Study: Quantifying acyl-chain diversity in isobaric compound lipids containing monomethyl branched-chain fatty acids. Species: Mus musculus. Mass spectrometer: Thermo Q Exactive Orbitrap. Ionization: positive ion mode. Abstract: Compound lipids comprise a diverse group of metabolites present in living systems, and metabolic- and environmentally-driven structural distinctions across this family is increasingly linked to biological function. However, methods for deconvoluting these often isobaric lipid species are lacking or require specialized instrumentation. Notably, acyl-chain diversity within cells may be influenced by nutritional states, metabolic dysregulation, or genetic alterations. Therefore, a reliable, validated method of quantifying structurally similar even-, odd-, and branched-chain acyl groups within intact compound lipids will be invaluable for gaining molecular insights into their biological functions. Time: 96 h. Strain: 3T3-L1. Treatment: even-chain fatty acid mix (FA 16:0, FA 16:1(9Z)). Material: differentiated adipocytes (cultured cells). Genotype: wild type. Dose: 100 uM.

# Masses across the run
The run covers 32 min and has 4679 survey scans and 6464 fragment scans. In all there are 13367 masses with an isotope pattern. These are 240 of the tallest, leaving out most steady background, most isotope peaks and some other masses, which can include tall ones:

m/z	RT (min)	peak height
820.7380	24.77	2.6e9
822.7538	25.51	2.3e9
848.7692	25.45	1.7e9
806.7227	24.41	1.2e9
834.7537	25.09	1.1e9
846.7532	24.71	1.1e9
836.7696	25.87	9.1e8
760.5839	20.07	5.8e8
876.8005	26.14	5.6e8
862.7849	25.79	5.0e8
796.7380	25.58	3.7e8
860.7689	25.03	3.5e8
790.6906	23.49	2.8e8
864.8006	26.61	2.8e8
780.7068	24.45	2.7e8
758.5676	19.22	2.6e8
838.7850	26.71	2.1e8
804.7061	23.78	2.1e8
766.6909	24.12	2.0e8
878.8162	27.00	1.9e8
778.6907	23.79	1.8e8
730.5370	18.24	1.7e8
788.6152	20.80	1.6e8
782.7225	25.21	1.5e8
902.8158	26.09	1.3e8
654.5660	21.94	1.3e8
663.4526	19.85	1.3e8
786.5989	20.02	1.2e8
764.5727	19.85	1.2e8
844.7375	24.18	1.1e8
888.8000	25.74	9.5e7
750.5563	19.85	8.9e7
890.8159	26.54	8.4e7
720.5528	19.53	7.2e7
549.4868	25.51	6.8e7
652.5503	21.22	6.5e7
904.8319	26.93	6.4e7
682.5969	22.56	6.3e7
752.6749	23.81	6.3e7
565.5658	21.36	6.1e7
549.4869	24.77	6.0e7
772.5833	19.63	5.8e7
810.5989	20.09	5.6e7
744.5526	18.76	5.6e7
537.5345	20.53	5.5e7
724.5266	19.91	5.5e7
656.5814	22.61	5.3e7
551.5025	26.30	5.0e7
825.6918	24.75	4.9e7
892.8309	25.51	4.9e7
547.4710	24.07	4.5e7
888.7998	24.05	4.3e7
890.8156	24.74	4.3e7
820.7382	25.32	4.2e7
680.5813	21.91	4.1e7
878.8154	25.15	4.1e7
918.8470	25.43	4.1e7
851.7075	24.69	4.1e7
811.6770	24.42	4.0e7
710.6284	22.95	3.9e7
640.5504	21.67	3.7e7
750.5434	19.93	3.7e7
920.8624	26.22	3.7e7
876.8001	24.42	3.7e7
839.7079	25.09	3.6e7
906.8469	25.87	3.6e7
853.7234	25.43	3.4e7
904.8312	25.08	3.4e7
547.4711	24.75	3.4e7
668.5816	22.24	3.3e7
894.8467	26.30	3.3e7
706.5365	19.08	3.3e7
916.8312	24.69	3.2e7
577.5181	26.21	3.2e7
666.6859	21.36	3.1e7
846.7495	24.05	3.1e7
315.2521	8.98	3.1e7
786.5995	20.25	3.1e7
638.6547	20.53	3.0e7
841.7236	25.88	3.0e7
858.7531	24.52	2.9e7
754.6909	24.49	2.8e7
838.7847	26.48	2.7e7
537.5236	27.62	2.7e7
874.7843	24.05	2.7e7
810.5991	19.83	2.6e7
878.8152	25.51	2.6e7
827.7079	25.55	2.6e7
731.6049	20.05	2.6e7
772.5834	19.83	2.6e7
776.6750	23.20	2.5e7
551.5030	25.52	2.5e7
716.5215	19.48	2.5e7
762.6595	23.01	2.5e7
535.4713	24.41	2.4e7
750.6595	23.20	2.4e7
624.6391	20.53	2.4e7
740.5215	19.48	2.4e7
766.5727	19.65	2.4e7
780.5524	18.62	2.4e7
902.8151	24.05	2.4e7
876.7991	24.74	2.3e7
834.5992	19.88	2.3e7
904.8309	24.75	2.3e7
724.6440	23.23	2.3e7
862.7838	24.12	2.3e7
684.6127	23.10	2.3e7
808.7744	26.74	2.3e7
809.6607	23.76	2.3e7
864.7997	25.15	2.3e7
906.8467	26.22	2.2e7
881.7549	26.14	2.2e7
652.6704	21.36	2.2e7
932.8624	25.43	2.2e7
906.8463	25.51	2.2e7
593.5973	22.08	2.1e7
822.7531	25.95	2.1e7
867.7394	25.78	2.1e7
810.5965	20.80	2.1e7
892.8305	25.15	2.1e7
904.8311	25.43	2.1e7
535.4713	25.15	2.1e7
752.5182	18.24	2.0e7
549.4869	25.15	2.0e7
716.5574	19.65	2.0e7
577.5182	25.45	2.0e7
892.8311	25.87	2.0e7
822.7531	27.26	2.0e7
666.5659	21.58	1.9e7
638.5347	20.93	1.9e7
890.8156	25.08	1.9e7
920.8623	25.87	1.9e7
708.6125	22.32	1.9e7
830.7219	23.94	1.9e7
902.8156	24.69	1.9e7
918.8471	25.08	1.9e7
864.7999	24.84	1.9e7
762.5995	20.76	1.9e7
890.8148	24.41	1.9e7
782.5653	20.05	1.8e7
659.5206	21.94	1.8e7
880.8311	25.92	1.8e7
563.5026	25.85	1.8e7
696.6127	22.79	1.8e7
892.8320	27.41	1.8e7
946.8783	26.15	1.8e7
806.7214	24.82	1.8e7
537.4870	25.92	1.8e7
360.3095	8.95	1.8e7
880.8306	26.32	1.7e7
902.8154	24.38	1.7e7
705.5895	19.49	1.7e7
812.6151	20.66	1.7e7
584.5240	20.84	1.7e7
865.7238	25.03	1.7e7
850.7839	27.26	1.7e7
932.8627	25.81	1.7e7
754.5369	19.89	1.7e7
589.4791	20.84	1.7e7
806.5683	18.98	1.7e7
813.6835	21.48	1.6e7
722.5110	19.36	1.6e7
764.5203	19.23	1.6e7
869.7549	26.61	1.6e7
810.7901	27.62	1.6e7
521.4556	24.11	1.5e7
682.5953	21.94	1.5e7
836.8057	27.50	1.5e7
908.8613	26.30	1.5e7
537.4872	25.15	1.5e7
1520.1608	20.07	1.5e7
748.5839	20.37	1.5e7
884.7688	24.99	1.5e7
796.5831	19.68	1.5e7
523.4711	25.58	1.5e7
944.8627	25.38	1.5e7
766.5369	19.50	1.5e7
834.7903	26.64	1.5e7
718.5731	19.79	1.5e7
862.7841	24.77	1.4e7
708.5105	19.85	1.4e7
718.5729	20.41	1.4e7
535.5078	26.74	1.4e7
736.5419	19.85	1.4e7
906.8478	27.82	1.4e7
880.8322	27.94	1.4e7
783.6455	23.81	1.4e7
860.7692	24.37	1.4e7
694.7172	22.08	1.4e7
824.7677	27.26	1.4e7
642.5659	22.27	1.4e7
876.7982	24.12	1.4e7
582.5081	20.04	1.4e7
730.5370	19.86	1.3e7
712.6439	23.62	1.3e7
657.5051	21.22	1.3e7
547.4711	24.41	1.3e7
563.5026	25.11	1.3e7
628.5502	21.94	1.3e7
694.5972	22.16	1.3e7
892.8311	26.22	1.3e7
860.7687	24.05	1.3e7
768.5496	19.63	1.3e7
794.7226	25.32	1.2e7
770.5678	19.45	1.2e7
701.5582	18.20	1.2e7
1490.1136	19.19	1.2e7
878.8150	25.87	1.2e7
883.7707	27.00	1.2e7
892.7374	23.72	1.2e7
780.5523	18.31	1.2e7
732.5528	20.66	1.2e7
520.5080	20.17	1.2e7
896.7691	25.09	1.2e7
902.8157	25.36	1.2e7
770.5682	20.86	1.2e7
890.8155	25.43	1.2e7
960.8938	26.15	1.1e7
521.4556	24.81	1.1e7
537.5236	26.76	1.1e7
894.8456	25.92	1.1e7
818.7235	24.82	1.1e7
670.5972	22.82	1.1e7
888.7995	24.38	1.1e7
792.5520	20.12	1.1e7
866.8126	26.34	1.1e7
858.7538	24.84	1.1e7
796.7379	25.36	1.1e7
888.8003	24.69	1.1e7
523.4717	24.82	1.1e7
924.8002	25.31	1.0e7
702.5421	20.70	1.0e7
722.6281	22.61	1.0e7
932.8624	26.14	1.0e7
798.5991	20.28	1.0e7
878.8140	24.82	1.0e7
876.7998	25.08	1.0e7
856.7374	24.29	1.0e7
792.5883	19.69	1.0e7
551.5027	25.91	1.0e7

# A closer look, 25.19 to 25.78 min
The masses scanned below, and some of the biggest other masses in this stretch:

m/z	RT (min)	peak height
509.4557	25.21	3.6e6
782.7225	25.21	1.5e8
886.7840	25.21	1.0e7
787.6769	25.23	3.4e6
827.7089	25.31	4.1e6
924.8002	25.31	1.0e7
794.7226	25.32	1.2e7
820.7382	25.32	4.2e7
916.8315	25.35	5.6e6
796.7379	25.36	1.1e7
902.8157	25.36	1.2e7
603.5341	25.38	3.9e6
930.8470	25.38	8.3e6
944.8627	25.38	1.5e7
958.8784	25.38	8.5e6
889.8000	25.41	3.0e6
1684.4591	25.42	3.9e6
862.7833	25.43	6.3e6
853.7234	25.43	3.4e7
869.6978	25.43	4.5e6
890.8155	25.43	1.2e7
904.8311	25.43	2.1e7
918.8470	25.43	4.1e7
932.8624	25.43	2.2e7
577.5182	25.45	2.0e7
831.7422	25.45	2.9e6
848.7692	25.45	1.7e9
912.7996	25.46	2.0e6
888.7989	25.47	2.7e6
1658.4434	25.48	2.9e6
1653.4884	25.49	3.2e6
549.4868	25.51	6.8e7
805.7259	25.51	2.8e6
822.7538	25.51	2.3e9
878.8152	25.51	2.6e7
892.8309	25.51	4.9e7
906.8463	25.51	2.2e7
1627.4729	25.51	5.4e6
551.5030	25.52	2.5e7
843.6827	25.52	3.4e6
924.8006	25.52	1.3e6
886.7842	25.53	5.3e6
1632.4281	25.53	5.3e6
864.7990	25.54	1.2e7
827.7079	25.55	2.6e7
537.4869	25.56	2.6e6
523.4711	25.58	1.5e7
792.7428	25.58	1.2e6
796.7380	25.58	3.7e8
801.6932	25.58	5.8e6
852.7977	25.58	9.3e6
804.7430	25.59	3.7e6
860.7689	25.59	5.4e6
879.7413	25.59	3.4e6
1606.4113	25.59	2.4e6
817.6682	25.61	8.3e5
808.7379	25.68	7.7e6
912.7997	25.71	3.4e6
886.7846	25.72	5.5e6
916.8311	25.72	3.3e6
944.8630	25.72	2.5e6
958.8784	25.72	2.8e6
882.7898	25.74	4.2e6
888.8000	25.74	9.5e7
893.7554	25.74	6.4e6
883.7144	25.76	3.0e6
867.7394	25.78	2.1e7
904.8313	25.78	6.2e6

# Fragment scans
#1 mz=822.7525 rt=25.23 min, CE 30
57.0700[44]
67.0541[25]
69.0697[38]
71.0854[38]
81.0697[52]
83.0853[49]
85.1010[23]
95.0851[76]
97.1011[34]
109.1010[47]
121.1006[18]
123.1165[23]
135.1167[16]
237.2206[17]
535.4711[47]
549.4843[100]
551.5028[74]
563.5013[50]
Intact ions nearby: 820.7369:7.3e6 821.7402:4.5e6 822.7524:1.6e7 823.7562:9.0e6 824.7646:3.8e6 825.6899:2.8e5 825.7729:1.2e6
[M+NH4]+ of TG 48:1, C51H96O6 (rule-based lipid annotation). Sum composition; the individual chains are not resolved.

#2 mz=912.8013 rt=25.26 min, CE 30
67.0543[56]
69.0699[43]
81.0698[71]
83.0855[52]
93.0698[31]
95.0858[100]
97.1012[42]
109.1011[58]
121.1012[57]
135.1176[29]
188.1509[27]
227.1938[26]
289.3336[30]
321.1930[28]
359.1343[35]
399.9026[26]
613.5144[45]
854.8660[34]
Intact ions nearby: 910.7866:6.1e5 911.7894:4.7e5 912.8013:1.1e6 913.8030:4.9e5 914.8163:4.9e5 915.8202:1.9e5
Assigned ions: 121.1012 C9H13+, 109.1011 C8H13+, 95.0858 C7H11+, 83.0855 C6H11+, 81.0698 C6H9+, 67.0543 C5H7+. Tentative composition C58H106NO6+.

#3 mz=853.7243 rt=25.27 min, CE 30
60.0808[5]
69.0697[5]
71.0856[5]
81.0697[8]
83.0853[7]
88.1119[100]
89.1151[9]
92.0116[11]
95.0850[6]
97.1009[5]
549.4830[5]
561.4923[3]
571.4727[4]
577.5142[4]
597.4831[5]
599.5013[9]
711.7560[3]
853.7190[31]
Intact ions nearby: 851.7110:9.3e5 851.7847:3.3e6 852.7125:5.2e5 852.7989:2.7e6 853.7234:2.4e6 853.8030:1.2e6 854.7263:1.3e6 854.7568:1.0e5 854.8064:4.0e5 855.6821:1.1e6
Composition C53H98NaO6+; not identified further. This scan alone may not settle the call. Much of the strong signal is not assigned to this ion.

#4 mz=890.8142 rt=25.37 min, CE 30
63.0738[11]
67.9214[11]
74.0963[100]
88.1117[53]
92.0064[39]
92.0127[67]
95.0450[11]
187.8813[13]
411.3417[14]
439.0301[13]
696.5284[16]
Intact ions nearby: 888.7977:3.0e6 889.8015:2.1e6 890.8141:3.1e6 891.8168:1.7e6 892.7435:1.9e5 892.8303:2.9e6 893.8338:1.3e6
Tentative composition C56H108NO6+.

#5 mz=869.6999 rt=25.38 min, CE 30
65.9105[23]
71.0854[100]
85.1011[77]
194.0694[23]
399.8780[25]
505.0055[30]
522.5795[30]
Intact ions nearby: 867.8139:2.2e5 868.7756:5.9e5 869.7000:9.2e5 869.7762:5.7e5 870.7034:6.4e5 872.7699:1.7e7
Elutes with scan 3, and together they fit one molecule, C53H98O6, as [M+Na]+ there and [M+K]+ here. That would make the ion C53H98KO6+.

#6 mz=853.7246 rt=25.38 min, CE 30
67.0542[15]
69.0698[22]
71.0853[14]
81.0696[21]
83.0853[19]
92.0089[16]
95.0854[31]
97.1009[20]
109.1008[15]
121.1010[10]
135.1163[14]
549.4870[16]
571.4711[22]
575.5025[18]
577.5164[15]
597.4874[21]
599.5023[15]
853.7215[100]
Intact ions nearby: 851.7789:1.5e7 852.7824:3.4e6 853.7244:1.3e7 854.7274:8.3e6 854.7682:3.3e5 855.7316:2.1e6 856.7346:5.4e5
Assigned ions: 571.4711 C37H63O4+, 97.1009 C7H13+, 95.0854 C7H11+, 83.0853 C6H11+, 81.0696 C6H9+, 69.0698 C5H9+. Ion C53H98NaO6+, likely [M+Na]+ of C53H98O6; structure open. Class: Glycerolipids.

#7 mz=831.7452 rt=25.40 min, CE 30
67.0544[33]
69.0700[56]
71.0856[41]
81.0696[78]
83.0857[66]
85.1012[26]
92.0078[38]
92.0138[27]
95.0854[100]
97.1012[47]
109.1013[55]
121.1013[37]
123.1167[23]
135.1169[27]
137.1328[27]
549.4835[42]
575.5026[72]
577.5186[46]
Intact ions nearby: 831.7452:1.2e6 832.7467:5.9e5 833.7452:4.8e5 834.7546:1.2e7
Comes out with scan 6, and together they fit one molecule, C53H98O6, as [M+Na]+ there and [M+H]+ here. So this ion is probably C53H99O6+.

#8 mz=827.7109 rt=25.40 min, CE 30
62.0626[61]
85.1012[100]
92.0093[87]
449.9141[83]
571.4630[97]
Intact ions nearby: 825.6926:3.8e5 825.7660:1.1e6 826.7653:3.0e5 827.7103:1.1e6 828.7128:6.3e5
Comes out with scan 1, and together they fit one molecule, C51H96O6, as [M+NH4]+ there and [M+Na]+ here. So this ion is probably C51H96NaO6+.

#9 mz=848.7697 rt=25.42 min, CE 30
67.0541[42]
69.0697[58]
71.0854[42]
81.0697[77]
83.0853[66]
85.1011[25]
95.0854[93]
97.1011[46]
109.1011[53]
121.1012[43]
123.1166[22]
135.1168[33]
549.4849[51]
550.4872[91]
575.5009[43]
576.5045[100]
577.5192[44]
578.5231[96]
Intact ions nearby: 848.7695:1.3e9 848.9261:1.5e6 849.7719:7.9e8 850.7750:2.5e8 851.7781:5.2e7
Appears at about the same time as scan 6, and the two masses fit one molecule, C53H98O6, as [M+Na]+ there and [M+NH4]+ here. Assigned product ions: 549.4849 C35H65O4+, 109.1011 C8H13+, 95.0854 C7H11+, 83.0853 C6H11+, 81.0697 C6H9+, 69.0697 C5H9+. triacylglycerol; TG 50:2; C53H98O6; [M+NH4]+. Sum composition; the individual chains are not resolved.

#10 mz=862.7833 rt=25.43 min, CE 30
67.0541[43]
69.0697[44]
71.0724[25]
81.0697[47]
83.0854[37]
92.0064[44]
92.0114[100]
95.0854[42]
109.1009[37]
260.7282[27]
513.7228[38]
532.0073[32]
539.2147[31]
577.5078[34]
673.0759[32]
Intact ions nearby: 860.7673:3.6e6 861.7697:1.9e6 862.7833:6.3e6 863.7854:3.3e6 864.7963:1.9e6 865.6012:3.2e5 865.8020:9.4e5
Composition C54H104NO6+; not identified further. This scan alone may not settle the call.

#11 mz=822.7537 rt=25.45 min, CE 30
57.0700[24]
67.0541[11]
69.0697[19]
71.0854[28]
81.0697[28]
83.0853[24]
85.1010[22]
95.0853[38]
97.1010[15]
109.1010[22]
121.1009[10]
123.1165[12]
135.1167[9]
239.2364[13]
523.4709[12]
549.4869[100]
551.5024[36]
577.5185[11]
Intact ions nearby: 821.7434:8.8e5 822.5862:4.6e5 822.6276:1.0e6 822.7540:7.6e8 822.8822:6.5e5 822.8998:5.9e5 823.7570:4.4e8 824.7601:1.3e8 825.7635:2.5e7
Assigned product ions: 551.5024 C35H67O4+, 549.4869 C35H65O4+, 95.0853 C7H11+, 83.0853 C6H11+, 81.0697 C6H9+, 71.0854 C5H11+. [M+NH4]+ of TG 48:1, C51H96O6 (rule-based lipid annotation). Only the total of carbons and double bonds is known.

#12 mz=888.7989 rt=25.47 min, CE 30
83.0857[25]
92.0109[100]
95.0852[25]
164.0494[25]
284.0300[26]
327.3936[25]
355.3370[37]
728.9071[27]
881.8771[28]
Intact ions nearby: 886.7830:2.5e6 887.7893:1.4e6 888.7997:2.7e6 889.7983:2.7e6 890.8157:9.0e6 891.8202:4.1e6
Fragment formulas: 95.0852 C7H11+, 83.0857 C6H11+. Tentative composition C56H106NO6+. Class: Glycerolipids.

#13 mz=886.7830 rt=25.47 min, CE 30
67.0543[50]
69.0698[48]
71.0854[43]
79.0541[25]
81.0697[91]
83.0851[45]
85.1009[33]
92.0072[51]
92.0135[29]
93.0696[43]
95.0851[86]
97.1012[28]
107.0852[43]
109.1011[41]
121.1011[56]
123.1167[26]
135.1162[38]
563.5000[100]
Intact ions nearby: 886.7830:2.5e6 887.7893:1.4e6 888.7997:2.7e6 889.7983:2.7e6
Assigned product ions: 121.1011 C9H13+, 95.0851 C7H11+, 83.0851 C6H11+, 81.0697 C6H9+, 69.0698 C5H9+, 67.0543 C5H7+. Composition C56H104NO6+; not identified further. Class: Glycerolipids.

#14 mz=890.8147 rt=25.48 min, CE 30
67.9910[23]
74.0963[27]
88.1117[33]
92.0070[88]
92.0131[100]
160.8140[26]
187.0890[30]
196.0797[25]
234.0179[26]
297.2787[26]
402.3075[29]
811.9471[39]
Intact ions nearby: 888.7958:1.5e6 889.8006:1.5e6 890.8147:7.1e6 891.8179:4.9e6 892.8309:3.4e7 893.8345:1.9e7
Tentative composition C56H108NO6+.

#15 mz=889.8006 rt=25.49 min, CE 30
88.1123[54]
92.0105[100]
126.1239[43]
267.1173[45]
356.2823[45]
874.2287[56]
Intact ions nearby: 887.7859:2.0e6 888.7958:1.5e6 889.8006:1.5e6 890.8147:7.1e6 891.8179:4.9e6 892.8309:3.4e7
Tentative composition C56H106NO6+. The selected precursor is its M+1 isotope peak.

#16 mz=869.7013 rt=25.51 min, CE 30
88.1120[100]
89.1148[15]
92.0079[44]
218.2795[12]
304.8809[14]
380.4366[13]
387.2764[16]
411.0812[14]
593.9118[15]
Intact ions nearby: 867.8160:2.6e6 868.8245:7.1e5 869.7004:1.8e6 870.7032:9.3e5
Comes out with scan 9, and the two masses fit one molecule, C53H98O6, as [M+NH4]+ there and [M+K]+ here. The ion is then C53H98KO6+.

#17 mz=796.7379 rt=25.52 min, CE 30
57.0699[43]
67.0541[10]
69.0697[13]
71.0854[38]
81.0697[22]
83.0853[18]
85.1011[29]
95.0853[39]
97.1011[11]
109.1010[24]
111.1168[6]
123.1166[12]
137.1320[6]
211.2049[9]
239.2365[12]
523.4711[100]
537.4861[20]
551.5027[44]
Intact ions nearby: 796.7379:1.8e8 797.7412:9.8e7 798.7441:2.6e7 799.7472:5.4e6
Peaks explained: 551.5027 C35H67O4+, 523.4711 C33H63O4+. [M+NH4]+ of TG 46:0, C49H94O6 (rule-based lipid annotation).

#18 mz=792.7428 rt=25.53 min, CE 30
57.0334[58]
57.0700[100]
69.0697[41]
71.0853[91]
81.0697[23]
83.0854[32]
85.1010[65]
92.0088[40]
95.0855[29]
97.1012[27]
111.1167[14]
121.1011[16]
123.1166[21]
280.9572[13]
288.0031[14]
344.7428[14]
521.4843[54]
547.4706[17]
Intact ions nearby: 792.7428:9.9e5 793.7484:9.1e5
Peaks explained: 85.1010 C6H13+, 83.0854 C6H11+, 71.0853 C5H11+, 69.0697 C5H9+, 57.0700 C4H9+, 57.0334 C3H5O+. Ion C50H98NO5+, likely [M+NH4]+ of C50H94O5; structure open. Class: Glycerolipids.

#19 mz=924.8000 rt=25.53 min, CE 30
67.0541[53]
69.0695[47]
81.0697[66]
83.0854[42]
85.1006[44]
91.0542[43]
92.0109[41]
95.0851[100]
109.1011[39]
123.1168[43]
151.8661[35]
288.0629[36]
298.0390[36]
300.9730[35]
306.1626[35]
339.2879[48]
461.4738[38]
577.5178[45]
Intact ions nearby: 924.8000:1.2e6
Fragment formulas: 339.2879 C21H39O3+, 95.0851 C7H11+, 81.0697 C6H9+, 67.0541 C5H7+. Tentative composition C59H106NO6+.

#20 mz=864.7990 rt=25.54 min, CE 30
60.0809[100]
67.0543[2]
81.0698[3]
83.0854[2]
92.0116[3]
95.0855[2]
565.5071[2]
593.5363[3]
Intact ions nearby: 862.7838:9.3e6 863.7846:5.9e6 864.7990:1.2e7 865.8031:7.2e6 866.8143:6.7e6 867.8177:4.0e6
Tentative composition C54H106NO6+.

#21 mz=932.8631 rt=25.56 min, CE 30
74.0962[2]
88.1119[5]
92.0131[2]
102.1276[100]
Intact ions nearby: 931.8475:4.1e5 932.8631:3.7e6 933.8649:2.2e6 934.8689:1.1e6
Tentative composition C59H114NO6+.

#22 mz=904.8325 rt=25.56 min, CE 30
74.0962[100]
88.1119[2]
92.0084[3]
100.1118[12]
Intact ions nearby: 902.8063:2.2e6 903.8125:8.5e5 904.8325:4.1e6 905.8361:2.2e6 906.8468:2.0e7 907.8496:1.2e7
Tentative composition C57H110NO6+.

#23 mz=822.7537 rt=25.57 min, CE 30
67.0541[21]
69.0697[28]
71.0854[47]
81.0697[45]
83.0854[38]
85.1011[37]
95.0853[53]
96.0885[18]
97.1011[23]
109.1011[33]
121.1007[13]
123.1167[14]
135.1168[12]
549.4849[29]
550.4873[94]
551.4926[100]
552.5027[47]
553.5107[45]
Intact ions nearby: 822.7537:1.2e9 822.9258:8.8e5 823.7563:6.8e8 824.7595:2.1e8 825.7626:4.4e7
Assigned ions: 95.0853 C7H11+, 81.0697 C6H9+, 71.0854 C5H11+. Composition C51H100NO6+; not identified further. Class: Glycerolipids.

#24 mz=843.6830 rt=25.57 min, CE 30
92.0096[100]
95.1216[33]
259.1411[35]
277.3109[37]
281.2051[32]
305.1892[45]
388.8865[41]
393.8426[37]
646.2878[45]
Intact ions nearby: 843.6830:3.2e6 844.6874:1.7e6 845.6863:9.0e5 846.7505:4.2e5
This mass peaks at the same time as that of scan 1, and together they fit one molecule, C51H96O6, as [M+NH4]+ there and [M+K]+ here. That would make the ion C51H96KO6+.

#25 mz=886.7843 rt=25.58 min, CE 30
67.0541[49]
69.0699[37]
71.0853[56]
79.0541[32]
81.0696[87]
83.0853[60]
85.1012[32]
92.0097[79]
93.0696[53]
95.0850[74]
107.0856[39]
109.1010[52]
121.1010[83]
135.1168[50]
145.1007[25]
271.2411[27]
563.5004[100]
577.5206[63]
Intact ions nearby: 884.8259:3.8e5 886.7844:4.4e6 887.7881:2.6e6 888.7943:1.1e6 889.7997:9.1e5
Assigned ions: 563.5004 C36H67O4+, 121.1010 C9H13+, 95.0850 C7H11+, 83.0853 C6H11+, 81.0696 C6H9+, 71.0853 C5H11+. Tentative composition C56H104NO6+.

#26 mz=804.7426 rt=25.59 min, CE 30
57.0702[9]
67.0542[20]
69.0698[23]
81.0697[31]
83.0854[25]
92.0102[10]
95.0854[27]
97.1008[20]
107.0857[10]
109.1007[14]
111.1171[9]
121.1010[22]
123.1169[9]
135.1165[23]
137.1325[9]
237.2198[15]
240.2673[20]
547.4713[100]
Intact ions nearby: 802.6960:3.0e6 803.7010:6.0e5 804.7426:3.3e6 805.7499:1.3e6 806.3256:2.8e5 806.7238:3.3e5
Peaks explained: 547.4713 C35H63O4+, 95.0854 C7H11+, 81.0697 C6H9+. Composition C51H98NO5+; not identified further. Class: Glycerolipids.

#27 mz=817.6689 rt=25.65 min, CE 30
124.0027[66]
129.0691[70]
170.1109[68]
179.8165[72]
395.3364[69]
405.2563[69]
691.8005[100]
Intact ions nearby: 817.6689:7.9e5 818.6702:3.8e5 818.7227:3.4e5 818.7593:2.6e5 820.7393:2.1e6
Appears at about the same time as scan 17, and together they fit one molecule, C49H94O6, as [M+NH4]+ there and [M+K]+ here. The ion is then C49H94KO6+.

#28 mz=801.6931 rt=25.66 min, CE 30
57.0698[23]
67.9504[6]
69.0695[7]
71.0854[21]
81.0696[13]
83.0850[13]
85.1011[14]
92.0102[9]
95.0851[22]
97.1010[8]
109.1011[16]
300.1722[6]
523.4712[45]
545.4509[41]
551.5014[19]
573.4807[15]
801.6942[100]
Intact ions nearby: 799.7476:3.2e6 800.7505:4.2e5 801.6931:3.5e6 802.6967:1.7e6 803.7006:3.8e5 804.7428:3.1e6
Elutes with scan 17, and the two masses fit one molecule, C49H94O6, as [M+NH4]+ there and [M+Na]+ here. The ion is then C49H94NaO6+.

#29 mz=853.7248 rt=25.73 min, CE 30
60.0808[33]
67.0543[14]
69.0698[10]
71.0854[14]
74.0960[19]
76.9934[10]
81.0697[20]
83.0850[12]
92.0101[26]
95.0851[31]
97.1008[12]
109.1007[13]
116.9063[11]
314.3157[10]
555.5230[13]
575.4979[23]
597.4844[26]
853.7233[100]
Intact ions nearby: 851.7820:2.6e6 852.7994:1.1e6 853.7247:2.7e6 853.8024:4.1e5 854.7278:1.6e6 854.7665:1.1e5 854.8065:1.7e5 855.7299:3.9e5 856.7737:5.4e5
This mass peaks at the same time as that of scan 9, and together they fit one molecule, C53H98O6, as [M+NH4]+ there and [M+Na]+ here. The ion is then C53H98NaO6+.

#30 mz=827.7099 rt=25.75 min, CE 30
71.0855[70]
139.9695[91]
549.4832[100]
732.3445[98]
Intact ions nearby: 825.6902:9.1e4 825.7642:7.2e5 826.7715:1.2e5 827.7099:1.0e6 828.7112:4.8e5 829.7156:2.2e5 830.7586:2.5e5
This mass peaks at the same time as that of scan 1, and together they fit one molecule, C51H96O6, as [M+NH4]+ there and [M+Na]+ here. So this ion is probably C51H96NaO6+.

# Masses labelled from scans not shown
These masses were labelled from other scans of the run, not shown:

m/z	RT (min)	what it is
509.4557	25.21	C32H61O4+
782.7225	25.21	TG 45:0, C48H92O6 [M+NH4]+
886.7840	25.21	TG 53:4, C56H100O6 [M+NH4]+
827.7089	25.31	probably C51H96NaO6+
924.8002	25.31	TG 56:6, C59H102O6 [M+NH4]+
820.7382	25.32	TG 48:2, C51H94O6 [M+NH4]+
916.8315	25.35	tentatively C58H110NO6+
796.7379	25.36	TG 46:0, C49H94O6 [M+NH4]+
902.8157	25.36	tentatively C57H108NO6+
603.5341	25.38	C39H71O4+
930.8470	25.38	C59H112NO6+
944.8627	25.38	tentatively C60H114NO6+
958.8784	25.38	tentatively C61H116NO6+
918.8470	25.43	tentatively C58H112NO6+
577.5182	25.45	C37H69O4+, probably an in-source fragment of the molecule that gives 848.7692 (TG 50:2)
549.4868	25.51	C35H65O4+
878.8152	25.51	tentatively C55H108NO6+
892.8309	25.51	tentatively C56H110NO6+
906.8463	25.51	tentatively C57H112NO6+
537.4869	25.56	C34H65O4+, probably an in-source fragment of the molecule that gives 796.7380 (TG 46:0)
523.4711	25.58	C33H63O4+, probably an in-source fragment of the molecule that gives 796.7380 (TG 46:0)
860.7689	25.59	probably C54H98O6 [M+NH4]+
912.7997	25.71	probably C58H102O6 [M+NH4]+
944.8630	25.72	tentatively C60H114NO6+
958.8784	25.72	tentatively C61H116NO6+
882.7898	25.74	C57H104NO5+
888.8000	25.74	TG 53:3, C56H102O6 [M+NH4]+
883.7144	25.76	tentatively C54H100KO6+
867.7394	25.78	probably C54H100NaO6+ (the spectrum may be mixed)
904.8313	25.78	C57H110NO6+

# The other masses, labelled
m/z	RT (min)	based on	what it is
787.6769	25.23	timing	probably [M+Na]+ of the molecule that gives 782.7225 (TG 45:0)
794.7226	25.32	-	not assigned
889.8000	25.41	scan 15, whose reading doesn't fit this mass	not assigned
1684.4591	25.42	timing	probably [2M+Na]+ of the molecule that gives 848.7692 (TG 50:2)
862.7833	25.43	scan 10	probably C54H104NO6+
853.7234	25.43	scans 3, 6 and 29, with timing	probably [M+Na]+ of the molecule that gives 848.7692 (TG 50:2)
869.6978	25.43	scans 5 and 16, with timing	probably [M+K]+ of the molecule that gives 848.7692 (TG 50:2)
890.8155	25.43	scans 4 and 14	tentatively C56H108NO6+
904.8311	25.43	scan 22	tentatively C57H110NO6+
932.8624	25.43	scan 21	tentatively C59H114NO6+
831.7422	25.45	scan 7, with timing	probably [M+H]+ of the molecule that gives 848.7692 (TG 50:2)
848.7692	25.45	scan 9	TG 50:2, C53H98O6 [M+NH4]+
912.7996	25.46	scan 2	tentatively C58H106NO6+
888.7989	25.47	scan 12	tentatively C56H106NO6+
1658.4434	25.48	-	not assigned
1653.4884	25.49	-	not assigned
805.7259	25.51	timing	probably [M+H]+ of the molecule that gives 822.7538 (TG 48:1)
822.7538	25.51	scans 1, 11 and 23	TG 48:1, C51H96O6 [M+NH4]+
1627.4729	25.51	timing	probably [2M+NH4]+ of the molecule that gives 822.7538 (TG 48:1)
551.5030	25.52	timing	probably an in-source fragment of the molecule that gives 822.7538 (TG 48:1)
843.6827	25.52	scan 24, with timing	probably [M+K]+ of the molecule that gives 822.7538 (TG 48:1)
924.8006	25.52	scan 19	tentatively C59H106NO6+
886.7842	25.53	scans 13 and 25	C56H104NO6+
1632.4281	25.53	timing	probably [2M+Na]+ of the molecule that gives 822.7538 (TG 48:1)
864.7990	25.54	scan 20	tentatively C54H106NO6+
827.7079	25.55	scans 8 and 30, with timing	probably [M+Na]+ of the molecule that gives 822.7538 (TG 48:1)
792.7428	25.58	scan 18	probably C50H94O5 [M+NH4]+
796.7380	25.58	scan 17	TG 46:0, C49H94O6 [M+NH4]+
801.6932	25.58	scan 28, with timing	probably [M+Na]+ of the molecule that gives 796.7380 (TG 46:0)
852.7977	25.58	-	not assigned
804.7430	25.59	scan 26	C51H98NO5+
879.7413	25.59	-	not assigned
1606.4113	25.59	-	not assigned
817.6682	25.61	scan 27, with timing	probably [M+K]+ of the molecule that gives 796.7380 (TG 46:0)
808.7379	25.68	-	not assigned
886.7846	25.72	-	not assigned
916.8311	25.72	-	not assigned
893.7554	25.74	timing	probably [M+Na]+ of the molecule that gives 888.8000 (TG 53:3)

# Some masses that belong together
- At 25.21 min, 2 masses probably come from one molecule, TG 45:0 (C48H92O6): 782.7225 [M+NH4]+ and 787.6769 [M+Na]+.
- At 25.45 min, 6 masses probably come from one molecule, TG 50:2 (C53H98O6): 848.7692 [M+NH4]+, 831.7422 [M+H]+, 853.7234 [M+Na]+, 869.6978 [M+K]+, 1684.4591 [2M+Na]+ and 577.5182 fragment.
- At 25.51 min, 7 masses probably come from one molecule, TG 48:1 (C51H96O6): 822.7538 [M+NH4]+, 805.7259 [M+H]+, 827.7079 [M+Na]+, 843.6827 [M+K]+, 1632.4281 [2M+Na]+, 1627.4729 [2M+NH4]+ and 551.5030 fragment.
- At 25.58 min, 5 masses probably come from one molecule, TG 46:0 (C49H94O6): 796.7380 [M+NH4]+, 801.6932 [M+Na]+, 817.6682 [M+K]+, 523.4711 fragment and 537.4869 fragment.
- At 25.74 min, 2 masses probably come from one molecule, TG 53:3 (C56H102O6): 888.8000 [M+NH4]+ and 893.7554 [M+Na]+.